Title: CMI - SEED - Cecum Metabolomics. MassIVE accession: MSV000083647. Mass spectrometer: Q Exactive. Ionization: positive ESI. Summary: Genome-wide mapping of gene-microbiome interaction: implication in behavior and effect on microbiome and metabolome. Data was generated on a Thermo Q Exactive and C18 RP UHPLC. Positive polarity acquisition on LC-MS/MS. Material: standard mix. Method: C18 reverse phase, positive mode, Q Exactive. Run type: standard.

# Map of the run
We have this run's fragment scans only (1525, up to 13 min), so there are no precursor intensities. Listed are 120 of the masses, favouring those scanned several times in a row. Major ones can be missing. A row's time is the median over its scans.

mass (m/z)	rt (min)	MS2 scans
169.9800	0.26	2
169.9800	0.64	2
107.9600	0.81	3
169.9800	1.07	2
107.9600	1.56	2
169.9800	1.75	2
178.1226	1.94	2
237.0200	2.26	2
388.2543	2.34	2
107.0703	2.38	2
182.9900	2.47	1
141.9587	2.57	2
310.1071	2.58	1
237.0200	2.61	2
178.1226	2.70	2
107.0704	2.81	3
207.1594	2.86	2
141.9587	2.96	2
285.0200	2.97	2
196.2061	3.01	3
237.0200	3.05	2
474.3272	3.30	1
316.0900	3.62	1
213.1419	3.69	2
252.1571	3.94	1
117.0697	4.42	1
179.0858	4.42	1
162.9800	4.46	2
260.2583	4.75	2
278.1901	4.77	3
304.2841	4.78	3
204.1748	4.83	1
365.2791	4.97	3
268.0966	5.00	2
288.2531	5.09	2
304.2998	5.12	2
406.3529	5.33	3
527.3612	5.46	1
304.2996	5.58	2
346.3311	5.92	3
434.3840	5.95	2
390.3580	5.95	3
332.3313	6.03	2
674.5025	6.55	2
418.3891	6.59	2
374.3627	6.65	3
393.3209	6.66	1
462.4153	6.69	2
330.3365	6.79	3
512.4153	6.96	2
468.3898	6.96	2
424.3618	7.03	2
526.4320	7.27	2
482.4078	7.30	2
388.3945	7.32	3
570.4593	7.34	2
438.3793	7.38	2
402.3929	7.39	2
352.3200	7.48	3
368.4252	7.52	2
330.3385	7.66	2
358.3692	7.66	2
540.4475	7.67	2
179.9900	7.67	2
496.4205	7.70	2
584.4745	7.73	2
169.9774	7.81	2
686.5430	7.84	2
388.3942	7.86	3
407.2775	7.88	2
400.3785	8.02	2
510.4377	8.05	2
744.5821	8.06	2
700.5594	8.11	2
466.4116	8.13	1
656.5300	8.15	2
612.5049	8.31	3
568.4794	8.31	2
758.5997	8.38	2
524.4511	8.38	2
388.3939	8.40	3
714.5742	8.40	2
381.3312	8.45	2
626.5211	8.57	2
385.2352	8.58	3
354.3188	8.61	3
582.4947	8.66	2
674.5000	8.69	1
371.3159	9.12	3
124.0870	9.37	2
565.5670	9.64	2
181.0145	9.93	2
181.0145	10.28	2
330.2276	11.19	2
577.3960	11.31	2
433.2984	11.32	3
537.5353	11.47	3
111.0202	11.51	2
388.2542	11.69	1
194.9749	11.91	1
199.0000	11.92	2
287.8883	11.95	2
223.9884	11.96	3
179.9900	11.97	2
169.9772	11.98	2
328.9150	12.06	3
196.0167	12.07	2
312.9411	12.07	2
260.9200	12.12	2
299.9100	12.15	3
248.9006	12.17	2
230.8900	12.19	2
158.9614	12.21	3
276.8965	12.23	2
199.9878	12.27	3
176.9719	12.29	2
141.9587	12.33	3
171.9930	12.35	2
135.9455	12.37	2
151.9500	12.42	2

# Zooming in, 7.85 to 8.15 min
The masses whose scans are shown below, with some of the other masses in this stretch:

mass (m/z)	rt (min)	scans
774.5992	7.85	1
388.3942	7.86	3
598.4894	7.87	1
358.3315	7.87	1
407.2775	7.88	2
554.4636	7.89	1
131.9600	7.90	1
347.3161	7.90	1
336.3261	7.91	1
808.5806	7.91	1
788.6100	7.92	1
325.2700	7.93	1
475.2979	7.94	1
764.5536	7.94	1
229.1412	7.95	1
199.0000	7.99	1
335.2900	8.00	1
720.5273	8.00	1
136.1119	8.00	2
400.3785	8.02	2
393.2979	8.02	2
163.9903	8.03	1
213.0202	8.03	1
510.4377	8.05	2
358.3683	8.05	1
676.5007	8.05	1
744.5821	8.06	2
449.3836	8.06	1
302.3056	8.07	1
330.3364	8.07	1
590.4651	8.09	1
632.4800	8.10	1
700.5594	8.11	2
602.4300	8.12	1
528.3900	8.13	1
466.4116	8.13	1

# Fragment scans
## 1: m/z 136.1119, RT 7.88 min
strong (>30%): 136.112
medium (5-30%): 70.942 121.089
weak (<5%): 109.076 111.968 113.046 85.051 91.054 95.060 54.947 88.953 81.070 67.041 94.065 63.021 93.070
The ion is C9H14N+.

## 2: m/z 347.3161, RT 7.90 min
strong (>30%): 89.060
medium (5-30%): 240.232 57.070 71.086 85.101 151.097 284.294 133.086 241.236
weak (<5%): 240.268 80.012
[M+H]+ of C20H42O4; a weak lead is 2-[2-(2-tetradecoxyethoxy)ethoxy]ethanol, CCCCCCCCCCCCCCOCCOCCOCCO or something close to it. Confidence 0.69. Class: Organooxygen compounds.
Peaks: 57.070: C4H9+; 71.086: C5H11+; 85.101: C6H13+; 151.097: C6H15O4+

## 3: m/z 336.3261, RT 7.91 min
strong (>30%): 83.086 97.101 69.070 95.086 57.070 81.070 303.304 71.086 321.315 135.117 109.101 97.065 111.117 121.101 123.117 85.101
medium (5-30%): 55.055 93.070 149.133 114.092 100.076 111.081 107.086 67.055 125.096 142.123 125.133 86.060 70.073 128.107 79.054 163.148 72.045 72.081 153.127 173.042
A weak lead: FA 22:2 amide, C22H41NO, [M+H]+. Confidence 0.58.
Peaks: 55.055: C4H7+; 57.070: C4H9+; 67.055: C5H7+; 69.070: C5H9+; 71.086: C5H11+; 72.045: C3H6NO+; 72.081: C4H10N+; 79.054: C6H7+; 81.070: C6H9+; 83.086: C6H11+; 85.101: C6H13+; 86.060: C4H8NO+; 93.070: C7H9+; 95.086: C7H11+; 97.065: C6H9O+; 97.101: C7H13+; 100.076: C5H10NO+; 107.086: C8H11+; 109.101: C8H13+; 111.081: C7H11O+; 111.117: C8H15+; 114.092: C6H12NO+; 121.101: C9H13+; 123.117: C9H15+; 125.096: C8H13O+; 125.133: C9H17+; 128.107: C7H14NO+; 135.117: C10H15+; 142.123: C8H16NO+; 149.133: C11H17+; 153.127: C10H17O+; 163.148: C12H19+

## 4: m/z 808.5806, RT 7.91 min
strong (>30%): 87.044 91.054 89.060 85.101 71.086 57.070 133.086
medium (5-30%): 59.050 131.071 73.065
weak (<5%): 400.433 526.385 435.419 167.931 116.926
C42H82NO13+; most likely C42H78O13 as [M+NH4]+. No structure assigned. Confidence 0.73.
Peaks: 57.070: C4H9+; 59.050: C3H7O+; 71.086: C5H11+; 73.065: C4H9O+; 85.101: C6H13+; 87.044: C4H7O2+; 89.060: C4H9O2+; 91.054: C7H7+; 131.071: C6H11O3+; 133.086: C6H13O3+
Chance of each structure for C42H78O13 [M+NH4]+: CCCCCCCCCCCCc1ccc(OCCOCCOCCOCCOCCOCCOCCOCCOCCOCCOCCOCCO)cc1 (in silico), p=0.15; CC(C)CCCCC(CC(C)C)c1ccc(OCCOCCOCCOCCOCCOCCOCCOCCOCCOCCOCCOCCO)cc1, p=0.08; something else, p=0.77

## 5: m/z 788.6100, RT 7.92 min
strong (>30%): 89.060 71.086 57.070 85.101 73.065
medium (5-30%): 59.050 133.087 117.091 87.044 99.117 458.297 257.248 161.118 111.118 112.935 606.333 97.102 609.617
C40H86NO13+; most likely C40H82O13 as [M+NH4]+. No structure assigned. Confidence 0.92. Class: Organooxygen compounds.
Peaks: 57.070: C4H9+; 59.050: C3H7O+; 71.086: C5H11+; 73.065: C4H9O+; 85.101: C6H13+; 87.044: C4H7O2+; 89.060: C4H9O2+; 97.102: C7H13+; 99.117: C7H15+; 111.118: C8H15+; 117.091: C6H13O2+; 133.087: C6H13O3+; 161.118: C8H17O3+; 257.248: C16H33O2+; 458.297: C20H44NO10+
Chance of each structure for C40H82O13 [M+NH4]+: CCCCCCCCCCCCOCC(C)OCC(C)OCC(C)OCC(C)OCCOCCOCCOCCOCCOCCOCCOCCO (in silico), p=0.17; CCCCCCCCCCCCCCCCOCCOCCOCCOCCOCCOCCOCCOCCOCCOCCOCCOCCO, p=0.03; something else, p=0.80

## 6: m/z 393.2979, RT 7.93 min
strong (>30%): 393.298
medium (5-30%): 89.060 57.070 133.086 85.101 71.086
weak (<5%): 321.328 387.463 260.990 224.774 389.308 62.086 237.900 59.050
Small ions: 133.086 C6H13O3+, 89.060 C4H9O2+, 85.101 C6H13+, 71.086 C5H11+, 57.070 C4H9+. Commonly read as 133.086 (polyethylene glycol unit), 89.060 (polyethylene glycol unit), though other structures fit.

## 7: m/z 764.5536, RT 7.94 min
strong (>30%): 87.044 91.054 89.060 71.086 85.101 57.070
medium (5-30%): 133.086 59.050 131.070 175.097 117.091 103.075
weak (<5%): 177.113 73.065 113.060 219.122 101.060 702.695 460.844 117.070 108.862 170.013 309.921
Small ions: 133.086 C6H13O3+, 131.070 C6H11O3+, 117.091 C6H13O2+, 103.075 C5H11O2+, 91.054 C7H7+, 89.060 C4H9O2+, 87.044 C4H7O2+, 85.101 C6H13+, 71.086 C5H11+, 59.050 C3H7O+, 57.070 C4H9+. Commonly read as 133.086 (polyethylene glycol unit), 91.054 (benzyl or tropylium), 89.060 (polyethylene glycol unit), though other structures fit.

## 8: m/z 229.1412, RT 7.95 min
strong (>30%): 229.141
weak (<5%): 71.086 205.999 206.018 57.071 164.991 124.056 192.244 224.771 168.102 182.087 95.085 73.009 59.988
Likely Triethylene glycol monobutyl ether, CCCCOCCOCCOCCO (C10H22O4, [M+Na]+).

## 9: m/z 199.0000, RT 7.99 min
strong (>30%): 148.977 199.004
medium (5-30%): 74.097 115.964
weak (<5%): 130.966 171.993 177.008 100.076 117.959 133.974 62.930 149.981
Reads as inorganic or metal-containing ion. Confidence 0.80.

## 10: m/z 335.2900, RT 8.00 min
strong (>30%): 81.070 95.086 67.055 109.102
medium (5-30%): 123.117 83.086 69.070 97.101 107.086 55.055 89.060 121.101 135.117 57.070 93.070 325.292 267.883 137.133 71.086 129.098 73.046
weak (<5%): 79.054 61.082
Small ions: 135.117 C10H15+, 123.117 C9H15+, 121.101 C9H13+, 109.102 C8H13+, 107.086 C8H11+, 97.101 C7H13+, 95.086 C7H11+, 93.070 C7H9+, 89.060 C4H9O2+, 83.086 C6H11+, 81.070 C6H9+, 71.086 C5H11+, 69.070 C5H9+, 67.055 C5H7+, 57.070 C4H9+, 55.055 C4H7+. Formula candidates: C17H39N2O4+ 0.37.

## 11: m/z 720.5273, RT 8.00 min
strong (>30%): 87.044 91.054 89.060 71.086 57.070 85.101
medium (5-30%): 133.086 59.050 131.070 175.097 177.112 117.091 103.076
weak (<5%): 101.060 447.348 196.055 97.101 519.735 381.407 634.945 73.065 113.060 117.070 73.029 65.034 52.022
Small ions: 133.086 C6H13O3+, 131.070 C6H11O3+, 117.091 C6H13O2+, 103.076 C5H11O2+, 91.054 C7H7+, 89.060 C4H9O2+, 87.044 C4H7O2+, 85.101 C6H13+, 71.086 C5H11+, 59.050 C3H7O+, 57.070 C4H9+. Commonly read as 133.086 (polyethylene glycol unit), 91.054 (benzyl or tropylium), 89.060 (polyethylene glycol unit), though other structures fit. Formula candidates: C38H74NO11+ 0.09.

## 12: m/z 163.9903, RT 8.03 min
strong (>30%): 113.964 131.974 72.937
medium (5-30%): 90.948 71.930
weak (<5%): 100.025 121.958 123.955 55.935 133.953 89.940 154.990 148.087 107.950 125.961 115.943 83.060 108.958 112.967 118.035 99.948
Reads as inorganic or metal-containing ion. Confidence 0.80.

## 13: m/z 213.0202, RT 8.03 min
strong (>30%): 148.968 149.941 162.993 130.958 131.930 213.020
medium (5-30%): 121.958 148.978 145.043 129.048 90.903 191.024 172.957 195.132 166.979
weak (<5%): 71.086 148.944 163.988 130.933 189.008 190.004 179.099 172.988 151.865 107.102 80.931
Reads as inorganic or metal-containing ion. Confidence 0.80.

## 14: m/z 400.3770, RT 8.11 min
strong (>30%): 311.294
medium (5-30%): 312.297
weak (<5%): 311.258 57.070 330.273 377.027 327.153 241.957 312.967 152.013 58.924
Formula candidates: C24H50NO3+ 0.42.

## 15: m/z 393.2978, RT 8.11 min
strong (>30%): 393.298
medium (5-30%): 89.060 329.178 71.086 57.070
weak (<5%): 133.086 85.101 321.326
Small ions: 133.086 C6H13O3+, 89.060 C4H9O2+, 85.101 C6H13+, 71.086 C5H11+, 57.070 C4H9+. Commonly read as 133.086 (polyethylene glycol unit), 89.060 (polyethylene glycol unit), though other structures fit.

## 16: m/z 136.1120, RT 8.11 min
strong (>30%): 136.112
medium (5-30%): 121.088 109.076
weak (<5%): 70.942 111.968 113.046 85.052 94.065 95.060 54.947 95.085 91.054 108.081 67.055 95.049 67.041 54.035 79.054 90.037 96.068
The ion is C9H14N+.

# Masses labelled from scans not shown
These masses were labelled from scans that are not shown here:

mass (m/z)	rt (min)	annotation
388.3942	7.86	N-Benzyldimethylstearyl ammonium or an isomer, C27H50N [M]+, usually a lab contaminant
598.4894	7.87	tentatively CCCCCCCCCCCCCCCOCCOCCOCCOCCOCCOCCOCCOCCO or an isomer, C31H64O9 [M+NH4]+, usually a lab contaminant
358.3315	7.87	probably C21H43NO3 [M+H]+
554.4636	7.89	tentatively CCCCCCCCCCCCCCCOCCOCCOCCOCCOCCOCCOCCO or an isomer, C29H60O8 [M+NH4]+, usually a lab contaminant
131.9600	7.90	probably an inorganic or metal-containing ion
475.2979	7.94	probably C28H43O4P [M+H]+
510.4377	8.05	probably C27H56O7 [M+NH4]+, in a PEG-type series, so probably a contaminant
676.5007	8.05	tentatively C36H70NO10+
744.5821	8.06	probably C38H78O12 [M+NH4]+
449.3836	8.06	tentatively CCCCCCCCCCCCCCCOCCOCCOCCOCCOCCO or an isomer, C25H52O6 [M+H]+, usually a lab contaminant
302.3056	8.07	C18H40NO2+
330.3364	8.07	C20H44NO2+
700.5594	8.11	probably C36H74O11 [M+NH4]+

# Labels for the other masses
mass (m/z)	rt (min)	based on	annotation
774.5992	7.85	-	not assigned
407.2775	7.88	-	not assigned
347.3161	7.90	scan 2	tentatively 2-[2-(2-tetradecoxyethoxy)ethoxy]ethanol or an isomer, C20H42O4 [M+H]+, usually a lab contaminant
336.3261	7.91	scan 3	tentatively FA 22:2 amide, C22H41NO [M+H]+, usually a lab contaminant
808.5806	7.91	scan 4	probably C42H78O13 [M+NH4]+
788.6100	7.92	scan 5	probably C40H82O13 [M+NH4]+
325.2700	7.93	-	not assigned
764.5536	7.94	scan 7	not assigned
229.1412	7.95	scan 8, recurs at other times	likely Triethylene glycol monobutyl ether, C10H22O4 [M+Na]+, usually a lab contaminant (perhaps background, or a peak's tail)
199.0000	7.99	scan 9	probably an inorganic or metal-containing ion
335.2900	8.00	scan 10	not assigned
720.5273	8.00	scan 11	not assigned
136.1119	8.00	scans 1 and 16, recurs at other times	probably C9H14N+ (perhaps background, or a peak's tail)
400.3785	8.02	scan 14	not assigned
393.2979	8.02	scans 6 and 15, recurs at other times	not assigned (perhaps background, or a peak's tail)
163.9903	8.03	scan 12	probably an inorganic or metal-containing ion
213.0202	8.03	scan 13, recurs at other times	probably an inorganic or metal-containing ion (perhaps background, or a peak's tail)
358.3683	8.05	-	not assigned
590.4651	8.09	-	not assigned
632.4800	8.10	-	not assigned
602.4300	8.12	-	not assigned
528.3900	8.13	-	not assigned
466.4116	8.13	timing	probably [M+NH4]+ of the molecule that gives 449.3836 (tentatively CCCCCCCCCCCCCCCOCCOCCOCCOCCOCCO or an isomer), usually a lab contaminant

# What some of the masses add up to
- At 8.06 min, 2 masses probably come from one molecule, tentatively CCCCCCCCCCCCCCCOCCOCCOCCOCCOCCO or an isomer (C25H52O6), usually a lab contaminant: 449.3836 [M+H]+ and 466.4116 [M+NH4]+.